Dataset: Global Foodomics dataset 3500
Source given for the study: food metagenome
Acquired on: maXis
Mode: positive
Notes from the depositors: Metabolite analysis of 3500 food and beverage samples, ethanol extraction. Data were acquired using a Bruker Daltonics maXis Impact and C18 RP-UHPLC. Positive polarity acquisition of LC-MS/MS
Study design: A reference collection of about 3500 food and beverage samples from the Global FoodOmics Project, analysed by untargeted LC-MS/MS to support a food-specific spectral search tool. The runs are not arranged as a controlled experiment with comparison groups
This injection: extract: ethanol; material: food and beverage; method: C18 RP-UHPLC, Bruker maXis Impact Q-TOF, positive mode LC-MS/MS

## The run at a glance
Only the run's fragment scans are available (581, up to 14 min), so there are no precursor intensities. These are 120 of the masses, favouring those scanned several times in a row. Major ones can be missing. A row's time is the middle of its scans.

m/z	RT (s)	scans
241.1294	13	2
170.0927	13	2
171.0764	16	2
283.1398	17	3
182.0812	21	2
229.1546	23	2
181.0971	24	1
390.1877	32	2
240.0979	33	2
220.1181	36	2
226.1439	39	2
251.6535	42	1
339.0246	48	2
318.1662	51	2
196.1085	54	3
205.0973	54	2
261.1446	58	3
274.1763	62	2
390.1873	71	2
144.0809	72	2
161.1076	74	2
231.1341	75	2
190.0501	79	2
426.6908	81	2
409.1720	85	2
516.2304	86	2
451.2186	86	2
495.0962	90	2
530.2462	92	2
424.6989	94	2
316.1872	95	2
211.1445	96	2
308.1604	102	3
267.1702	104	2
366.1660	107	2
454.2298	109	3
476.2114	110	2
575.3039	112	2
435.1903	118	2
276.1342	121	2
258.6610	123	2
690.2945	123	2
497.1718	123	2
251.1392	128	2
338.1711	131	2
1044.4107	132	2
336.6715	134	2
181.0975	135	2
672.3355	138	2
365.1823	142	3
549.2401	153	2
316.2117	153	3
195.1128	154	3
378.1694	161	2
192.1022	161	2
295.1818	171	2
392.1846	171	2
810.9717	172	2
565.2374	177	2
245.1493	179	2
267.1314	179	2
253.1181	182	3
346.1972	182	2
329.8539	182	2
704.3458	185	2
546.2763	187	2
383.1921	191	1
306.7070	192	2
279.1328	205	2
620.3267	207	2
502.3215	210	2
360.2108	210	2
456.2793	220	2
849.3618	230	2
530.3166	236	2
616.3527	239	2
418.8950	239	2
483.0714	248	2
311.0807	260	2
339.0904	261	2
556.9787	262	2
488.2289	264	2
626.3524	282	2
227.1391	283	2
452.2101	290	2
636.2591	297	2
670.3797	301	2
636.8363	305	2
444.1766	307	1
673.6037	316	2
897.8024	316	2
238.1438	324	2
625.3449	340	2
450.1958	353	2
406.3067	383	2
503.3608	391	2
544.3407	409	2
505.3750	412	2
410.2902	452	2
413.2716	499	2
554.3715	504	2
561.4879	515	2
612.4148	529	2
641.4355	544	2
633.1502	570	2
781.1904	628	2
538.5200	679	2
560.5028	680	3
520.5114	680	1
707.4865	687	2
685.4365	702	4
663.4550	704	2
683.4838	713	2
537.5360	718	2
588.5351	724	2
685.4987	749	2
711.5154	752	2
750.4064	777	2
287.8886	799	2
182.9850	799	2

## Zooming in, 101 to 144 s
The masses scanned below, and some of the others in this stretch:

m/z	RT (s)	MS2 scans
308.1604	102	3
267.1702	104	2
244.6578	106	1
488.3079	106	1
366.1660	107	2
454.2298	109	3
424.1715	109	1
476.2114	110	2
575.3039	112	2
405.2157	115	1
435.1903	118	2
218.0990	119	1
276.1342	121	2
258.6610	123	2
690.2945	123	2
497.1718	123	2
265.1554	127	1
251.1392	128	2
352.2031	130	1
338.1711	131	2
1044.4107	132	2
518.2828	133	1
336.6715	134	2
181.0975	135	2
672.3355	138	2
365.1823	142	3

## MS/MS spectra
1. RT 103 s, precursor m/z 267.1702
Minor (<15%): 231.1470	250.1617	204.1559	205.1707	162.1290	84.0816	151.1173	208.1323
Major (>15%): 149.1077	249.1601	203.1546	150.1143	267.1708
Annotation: Mass differences fit H2O to 249.1601, CH2O2 + H2O to 203.1546. Tentative formulas, best first: C14H23N2O3+, score 0.96. The first would be C14H22N2O3 as [M+H]+. Under C14H23N2O3+: fragments: 249.1601 C14H21N2O2+, 205.1707 C13H21N2+, 203.1546 C13H19N2+, 162.1290 C11H16N+, 149.1077 C9H13N2+.

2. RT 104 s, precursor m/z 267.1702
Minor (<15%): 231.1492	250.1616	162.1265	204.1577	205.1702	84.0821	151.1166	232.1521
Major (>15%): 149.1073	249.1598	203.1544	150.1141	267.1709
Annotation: Mass differences fit H2O to 249.1598, 2 H2O to 231.1492, CH2O2 + H2O to 203.1544. Tentative formulas, best first: C14H23N2O3+, score 0.95. The first would be C14H22N2O3 as [M+H]+. Under C14H23N2O3+: fragment formulas: 249.1598 C14H21N2O2+, 231.1492 C14H19N2O+, 205.1702 C13H21N2+, 203.1544 C13H19N2+, 149.1073 C9H13N2+.

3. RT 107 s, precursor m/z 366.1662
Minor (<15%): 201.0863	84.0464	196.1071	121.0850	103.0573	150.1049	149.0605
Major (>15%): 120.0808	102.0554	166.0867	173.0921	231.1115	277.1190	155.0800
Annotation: [M+H]+ of C17H23N3O6; a weak lead is Glu-Ala-Phe, CC(NC(=O)C(N)CCC(=O)O)C(=O)NC(Cc1ccccc1)C(=O)O or something close to it. Confidence 0.53.
Structure candidates for C17H23N3O6 [M+H]+, most likely first:
Glu-Ala-Phe, CC(NC(=O)C(N)CCC(=O)O)C(=O)NC(Cc1ccccc1)C(=O)O: 19%
Ala-Glu-Phe, CC(N)C(=O)NC(CCC(=O)O)C(=O)NC(Cc1ccccc1)C(=O)O: 9%
not listed: 72%
Peak assignments:
102.0554 = C4H8NO2+
120.0808 = C8H10N+
149.0605 = C9H9O2+
166.0867 = C9H12NO2+
173.0921 = C7H13N2O3+
277.1190 = C14H17N2O4+ (loss of C3H7NO2)

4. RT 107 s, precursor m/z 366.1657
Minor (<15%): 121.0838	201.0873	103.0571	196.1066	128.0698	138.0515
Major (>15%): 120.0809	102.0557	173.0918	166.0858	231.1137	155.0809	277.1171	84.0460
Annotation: [M+H]+ of C17H23N3O6; a weak lead is Glu-Ala-Phe, CC(NC(=O)C(N)CCC(=O)O)C(=O)NC(Cc1ccccc1)C(=O)O or something close to it. Confidence 0.53.
Structure candidates for C17H23N3O6 [M+H]+, most likely first:
Glu-Ala-Phe, CC(NC(=O)C(N)CCC(=O)O)C(=O)NC(Cc1ccccc1)C(=O)O: 19%
Ala-Glu-Phe, CC(N)C(=O)NC(CCC(=O)O)C(=O)NC(Cc1ccccc1)C(=O)O: 9%
not listed: 72%
Peak assignments:
102.0557 = C4H8NO2+
120.0809 = C8H10N+
166.0858 = C9H12NO2+
173.0918 = C7H13N2O3+
201.0873 = C8H13N2O4+
231.1137 = C13H15N2O2+

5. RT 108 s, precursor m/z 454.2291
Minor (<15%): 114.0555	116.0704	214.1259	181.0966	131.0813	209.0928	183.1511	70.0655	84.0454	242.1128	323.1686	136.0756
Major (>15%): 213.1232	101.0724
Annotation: Likely formula C20H31N5O7 ([M+H]+, ion C20H32N5O7+). Confidence 0.95. Class: Polypeptides.
Structure candidates for C20H31N5O7 [M+H]+, most likely first:
CC(=O)NC(C)C(=O)NC(CCC(N)=O)C(=O)N1CCCC1C(=O)N1CCCC1C(=O)O (in silico): 22%
not listed: 78%
Peak assignments:
70.0655 = C4H8N+
84.0454 = C4H6NO+
114.0555 = C5H8NO2+
116.0704 = C5H10NO2+
131.0813 = C5H11N2O2+
209.0928 = C10H13N2O3+
213.1232 = C10H17N2O3+

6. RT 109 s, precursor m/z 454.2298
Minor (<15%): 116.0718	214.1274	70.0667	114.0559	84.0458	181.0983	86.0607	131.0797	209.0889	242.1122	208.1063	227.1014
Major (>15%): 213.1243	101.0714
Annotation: Ion formula C20H32N5O7+; adduct and structure open. Confidence 0.98. Class: Polypeptides.
Peak assignments:
86.0607 = C4H8NO+
101.0714 = C4H9N2O+
114.0559 = C5H8NO2+
116.0718 = C5H10NO2+
181.0983 = C9H13N2O2+
209.0889 = C5H13N4O5+
213.1243 = C10H17N2O3+

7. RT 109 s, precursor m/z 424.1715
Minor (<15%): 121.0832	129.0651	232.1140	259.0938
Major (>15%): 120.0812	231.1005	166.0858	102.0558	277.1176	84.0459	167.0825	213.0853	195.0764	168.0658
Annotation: [M+H]+ of C19H25N3O8; a weak lead is Glu-Glu-Phe, NC(CCC(=O)O)C(=O)NC(CCC(=O)O)C(=O)NC(Cc1ccccc1)C(=O)O or something close to it. Confidence 0.67. Class: Polypeptides.
Peak assignments:
102.0558 = C4H8NO2+
120.0812 = C8H10N+
166.0858 = C9H12NO2+
167.0825 = C8H11N2O2+
168.0658 = C8H10NO3+
195.0764 = C9H11N2O3+
231.1005 = C12H13N3O2+•
259.0938 = C10H15N2O6+

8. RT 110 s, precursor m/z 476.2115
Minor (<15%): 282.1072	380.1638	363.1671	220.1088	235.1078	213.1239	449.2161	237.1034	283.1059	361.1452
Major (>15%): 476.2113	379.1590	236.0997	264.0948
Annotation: Elutes with scan 5, and the two masses fit one molecule, C20H31N5O7, as [M+H]+ there and [M+Na]+ here. That would make the ion C20H31N5NaO7+.
Structure candidates for C20H31N5O7 [M+Na]+, most likely first:
NC(=O)CCC(NC(=O)C1CC(O)CN1)C(=O)N1CCCC1C(=O)N1CCCC1C(=O)O (in silico): 11%
CC(=O)NC(C)C(=O)NC(CCC(N)=O)C(=O)N1CCCC1C(=O)N1CCCC1C(=O)O (in silico): 6%
not listed: 83%
Peak assignments:
213.1239 = C10H17N2O3+
220.1088 = C11H14N3O2+
235.1078 = C12H15N2O3+
236.0997 = C6H14N5O5+
264.0948 = C7H14N5O6+
282.1072 = C10H17N3NaO5+
283.1059 = C14H16N2NaO3+
363.1671 = C17H23N4O5+
379.1590 = C15H24N4NaO6+ (loss of C5H7NO)
476.2113 = C20H31N5NaO7+ precursor

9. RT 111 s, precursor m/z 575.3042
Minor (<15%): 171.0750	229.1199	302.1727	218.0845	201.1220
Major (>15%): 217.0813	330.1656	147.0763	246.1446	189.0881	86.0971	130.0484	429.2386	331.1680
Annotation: Likely formula C24H42N6O10 ([M+H]+, ion C24H43N6O10+). Confidence 1.00.
Peak assignments:
86.0971 = C5H12N+
147.0763 = C5H11N2O3+
171.0750 = C5H9N5O2+•
217.0813 = C6H11N5O4+•
229.1199 = C11H13N6+
246.1446 = C10H20N3O4+
302.1727 = C13H24N3O5+
429.2386 = C22H31N5O4+•

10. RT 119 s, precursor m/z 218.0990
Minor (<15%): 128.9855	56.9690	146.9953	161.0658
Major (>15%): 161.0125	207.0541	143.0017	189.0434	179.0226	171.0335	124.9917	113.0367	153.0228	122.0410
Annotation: Unknown.

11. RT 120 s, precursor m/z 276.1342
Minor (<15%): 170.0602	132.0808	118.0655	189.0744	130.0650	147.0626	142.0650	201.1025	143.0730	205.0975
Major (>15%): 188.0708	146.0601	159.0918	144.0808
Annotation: Likely Alanyl-tryptophan, CC(N)C(=O)NC(Cc1c[nH]c2ccccc12)C(=O)O or a close isomer (C14H17N3O3, [M+H]+). Confidence 0.71.
Peak assignments:
118.0655 = C8H8N+
130.0650 = C9H8N+
132.0808 = C9H10N+
142.0650 = C10H8N+
144.0808 = C10H10N+
146.0601 = C9H8NO+
159.0918 = C10H11N2+
170.0602 = C11H8NO+
188.0708 = C11H10NO2+ (loss of C3H8N2O)
201.1025 = C12H13N2O+ (loss of C2H5NO2)
205.0975 = C11H13N2O2+ (loss of C3H5NO)

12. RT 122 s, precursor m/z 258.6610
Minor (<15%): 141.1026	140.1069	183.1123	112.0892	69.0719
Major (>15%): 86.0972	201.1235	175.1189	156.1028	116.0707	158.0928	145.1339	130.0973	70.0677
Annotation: Unassigned.

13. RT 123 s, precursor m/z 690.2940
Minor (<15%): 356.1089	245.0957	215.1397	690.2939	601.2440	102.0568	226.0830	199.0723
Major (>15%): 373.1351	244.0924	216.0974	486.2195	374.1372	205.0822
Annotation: Likely formula C27H43N7O14 ([M+H]+, ion C27H44N7O14+). Confidence 0.89. Class: Polypeptides.
Peak assignments:
205.0822 = C7H13N2O5+
215.1397 = C10H19N2O3+
226.0830 = C9H12N3O4+
244.0924 = C9H14N3O5+
690.2939 = C27H44N7O14+ precursor

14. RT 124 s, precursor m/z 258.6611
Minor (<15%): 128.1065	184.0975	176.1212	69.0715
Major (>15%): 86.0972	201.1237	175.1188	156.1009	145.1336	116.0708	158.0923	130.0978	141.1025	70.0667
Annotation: Unassigned.

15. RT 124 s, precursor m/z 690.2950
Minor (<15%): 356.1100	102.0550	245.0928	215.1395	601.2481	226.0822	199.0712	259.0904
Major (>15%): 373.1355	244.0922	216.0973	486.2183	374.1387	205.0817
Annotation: Likely formula C27H43N7O14 ([M+H]+, ion C27H44N7O14+). Confidence 0.89. Class: Polypeptides.
Peak assignments:
102.0550 = C4H8NO2+
199.0712 = C8H11N2O4+
205.0817 = C7H13N2O5+
215.1395 = C10H19N2O3+
216.0973 = C6H12N6O3+•
226.0822 = C9H12N3O4+
244.0922 = C7H12N6O4+•
601.2481 = C24H37N6O12+ (loss of C3H7NO2)

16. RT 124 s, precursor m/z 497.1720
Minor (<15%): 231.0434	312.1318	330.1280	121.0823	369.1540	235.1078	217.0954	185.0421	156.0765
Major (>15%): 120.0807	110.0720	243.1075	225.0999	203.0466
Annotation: Low-mass fragments fit 156.0765 C6H10N3O2+, 120.0807 C8H10N+. Often a marker: 120.0807 (phenylalanine immonium); isomers are possible.

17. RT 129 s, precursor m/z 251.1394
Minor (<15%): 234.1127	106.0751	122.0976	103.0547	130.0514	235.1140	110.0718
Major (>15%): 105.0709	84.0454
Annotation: Likely formula C13H18N2O3 ([M+H]+, ion C13H19N2O3+). Confidence 0.96. Class: Carboxylic acids and derivatives.
Structure candidates for C13H18N2O3 [M+H]+, most likely first:
2-amino-5-oxo-5-(2-phenylethylamino)pentanoic acid, NC(CCC(=O)NCCc1ccccc1)C(=O)O (in silico): 23%
not listed: 77%
Peak assignments:
84.0454 = C4H6NO+
103.0547 = C8H7+
105.0709 = C8H9+
122.0976 = C8H12N+
234.1127 = C13H16NO3+ (loss of NH3)

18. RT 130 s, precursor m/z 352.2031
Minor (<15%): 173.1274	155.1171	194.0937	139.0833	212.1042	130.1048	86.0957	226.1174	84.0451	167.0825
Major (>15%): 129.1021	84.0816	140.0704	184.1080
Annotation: Low-mass fragments fit 84.0816 C5H10N+, 84.0451 C4H6NO+. Often a marker: 84.0816 (lysine or pipecolate immonium); isomers are possible. Tentative formulas, best first: C21H26N3O2+, score 0.15.

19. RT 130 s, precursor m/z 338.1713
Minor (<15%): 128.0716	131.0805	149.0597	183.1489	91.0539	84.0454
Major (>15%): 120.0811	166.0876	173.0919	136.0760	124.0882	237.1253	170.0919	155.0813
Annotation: Likely formula C16H23N3O5 ([M+H]+, ion C16H24N3O5+). Confidence 0.96.
Structure candidates for C16H23N3O5 [M+H]+, most likely first:
Thr-Ala-Phe, CC(NC(=O)C(N)C(C)O)C(=O)NC(Cc1ccccc1)C(=O)O: 12%
not listed: 88%
Peak assignments:
84.0454 = C4H6NO+
91.0539 = C7H7+
120.0811 = C8H10N+
128.0716 = C6H10NO2+
136.0760 = C8H10NO+
149.0597 = C9H9O2+
155.0813 = C7H11N2O2+
166.0876 = C9H12NO2+
170.0919 = C7H12N3O2+
173.0919 = C7H13N2O3+
183.1489 = C10H19N2O+

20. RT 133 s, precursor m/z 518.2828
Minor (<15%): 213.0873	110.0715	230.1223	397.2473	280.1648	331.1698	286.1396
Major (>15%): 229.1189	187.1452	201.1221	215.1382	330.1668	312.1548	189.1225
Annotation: Ion formula probably C22H40N5O9+. Confidence 0.55.
Peak assignments:
110.0715 = C5H8N3+
187.1452 = C9H19N2O2+
213.0873 = C9H13N2O4+
229.1189 = C10H17N2O4+
286.1396 = C12H20N3O5+
330.1668 = C14H24N3O6+

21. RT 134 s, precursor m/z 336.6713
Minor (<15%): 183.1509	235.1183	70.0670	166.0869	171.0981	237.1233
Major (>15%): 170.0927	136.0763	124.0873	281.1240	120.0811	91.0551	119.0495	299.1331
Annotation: Low-mass fragments fit 136.0763 C8H10NO+, 124.0873 C6H10N3+, 120.0811 C8H10N+. Often a marker: 136.0763 (tyrosine immonium), 120.0811 (phenylalanine immonium); isomers are possible.

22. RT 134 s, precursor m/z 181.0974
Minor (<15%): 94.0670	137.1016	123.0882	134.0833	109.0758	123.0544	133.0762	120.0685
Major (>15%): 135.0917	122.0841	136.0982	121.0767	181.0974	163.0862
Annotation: Ion formula C9H13N2O2+; adduct and structure open. Confidence 0.99.
Peak assignments:
121.0767 = C7H9N2+ (loss of C2H4O2)
122.0841 = C7H10N2+•
135.0917 = C8H11N2+ (loss of CH2O2)
163.0862 = C9H11N2O+ (loss of H2O)
181.0974 = C9H13N2O2+ precursor

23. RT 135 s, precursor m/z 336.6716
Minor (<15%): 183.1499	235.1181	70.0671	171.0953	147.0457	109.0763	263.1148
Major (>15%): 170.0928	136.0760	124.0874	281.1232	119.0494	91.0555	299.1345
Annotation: Low-mass fragments fit 136.0760 C8H10NO+, 124.0874 C6H10N3+, 109.0763 C6H9N2+. Often a marker: 136.0760 (tyrosine immonium); isomers are possible.

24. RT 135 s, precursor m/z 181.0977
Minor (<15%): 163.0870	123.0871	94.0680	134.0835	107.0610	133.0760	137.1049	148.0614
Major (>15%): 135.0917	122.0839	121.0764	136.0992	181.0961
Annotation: Ion formula C9H13N2O2+; adduct and structure open. Confidence 0.99.
Peak assignments:
121.0764 = C7H9N2+ (loss of C2H4O2)
122.0839 = C7H10N2+•
135.0917 = C8H11N2+ (loss of CH2O2)
136.0992 = C8H12N2+•
163.0870 = C9H11N2O+ (loss of H2O)
181.0961 = C9H13N2O2+ precursor

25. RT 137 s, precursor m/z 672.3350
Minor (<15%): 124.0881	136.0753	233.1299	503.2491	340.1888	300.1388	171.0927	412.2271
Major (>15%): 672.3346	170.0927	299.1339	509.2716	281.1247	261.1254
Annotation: Low-mass fragments fit 171.0927 C11H11N2+, 170.0927 C7H12N3O2+.

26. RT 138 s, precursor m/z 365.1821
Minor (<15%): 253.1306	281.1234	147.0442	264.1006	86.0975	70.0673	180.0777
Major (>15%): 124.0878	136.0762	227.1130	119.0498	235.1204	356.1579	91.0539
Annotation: Low-mass fragments fit 136.0762 C8H10NO+, 91.0539 C7H7+. Often a marker: 136.0762 (tyrosine immonium), 91.0539 (benzyl or tropylium); isomers are possible.

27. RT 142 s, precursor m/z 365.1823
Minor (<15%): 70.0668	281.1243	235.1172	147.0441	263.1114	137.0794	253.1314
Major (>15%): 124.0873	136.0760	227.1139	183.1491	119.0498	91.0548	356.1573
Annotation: Low-mass fragments fit 136.0760 C8H10NO+, 124.0873 C6H10N3+, 91.0548 C7H7+. Often a marker: 136.0760 (tyrosine immonium), 91.0548 (benzyl or tropylium); isomers are possible. Tentative formulas, best first: C17H25N4O5+, score 0.22.

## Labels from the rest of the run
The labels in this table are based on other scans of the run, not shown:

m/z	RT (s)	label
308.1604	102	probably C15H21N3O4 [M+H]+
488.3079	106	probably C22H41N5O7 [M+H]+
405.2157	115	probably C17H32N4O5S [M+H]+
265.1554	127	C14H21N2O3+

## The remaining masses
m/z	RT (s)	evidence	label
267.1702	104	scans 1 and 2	unassigned
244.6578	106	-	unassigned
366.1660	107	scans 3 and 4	tentatively Glu-Ala-Phe or an isomer, C17H23N3O6 [M+H]+
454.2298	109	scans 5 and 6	probably C20H31N5O7 [M+H]+
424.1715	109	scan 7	tentatively Glu-Glu-Phe or an isomer, C19H25N3O8 [M+H]+
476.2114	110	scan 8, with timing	probably [M+Na]+ of the molecule that gives 454.2298 (C20H31N5O7)
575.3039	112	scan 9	probably C24H42N6O10 [M+H]+
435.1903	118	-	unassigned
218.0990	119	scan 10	unassigned
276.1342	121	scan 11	likely Alanyl-tryptophan or an isomer, C14H17N3O3 [M+H]+
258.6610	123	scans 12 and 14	unassigned
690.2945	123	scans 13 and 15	probably C27H43N7O14 [M+H]+
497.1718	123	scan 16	unassigned
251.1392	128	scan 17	probably C13H18N2O3 [M+H]+
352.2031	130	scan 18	unassigned
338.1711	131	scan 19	probably C16H23N3O5 [M+H]+
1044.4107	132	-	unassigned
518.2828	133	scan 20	tentatively C22H40N5O9+
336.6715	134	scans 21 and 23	unassigned
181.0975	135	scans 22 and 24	C9H13N2O2+
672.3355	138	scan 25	unassigned
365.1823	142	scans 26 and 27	unassigned

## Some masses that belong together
- At 109 s, 2 masses probably come from one molecule, C20H31N5O7: 454.2298 [M+H]+ and 476.2114 [M+Na]+.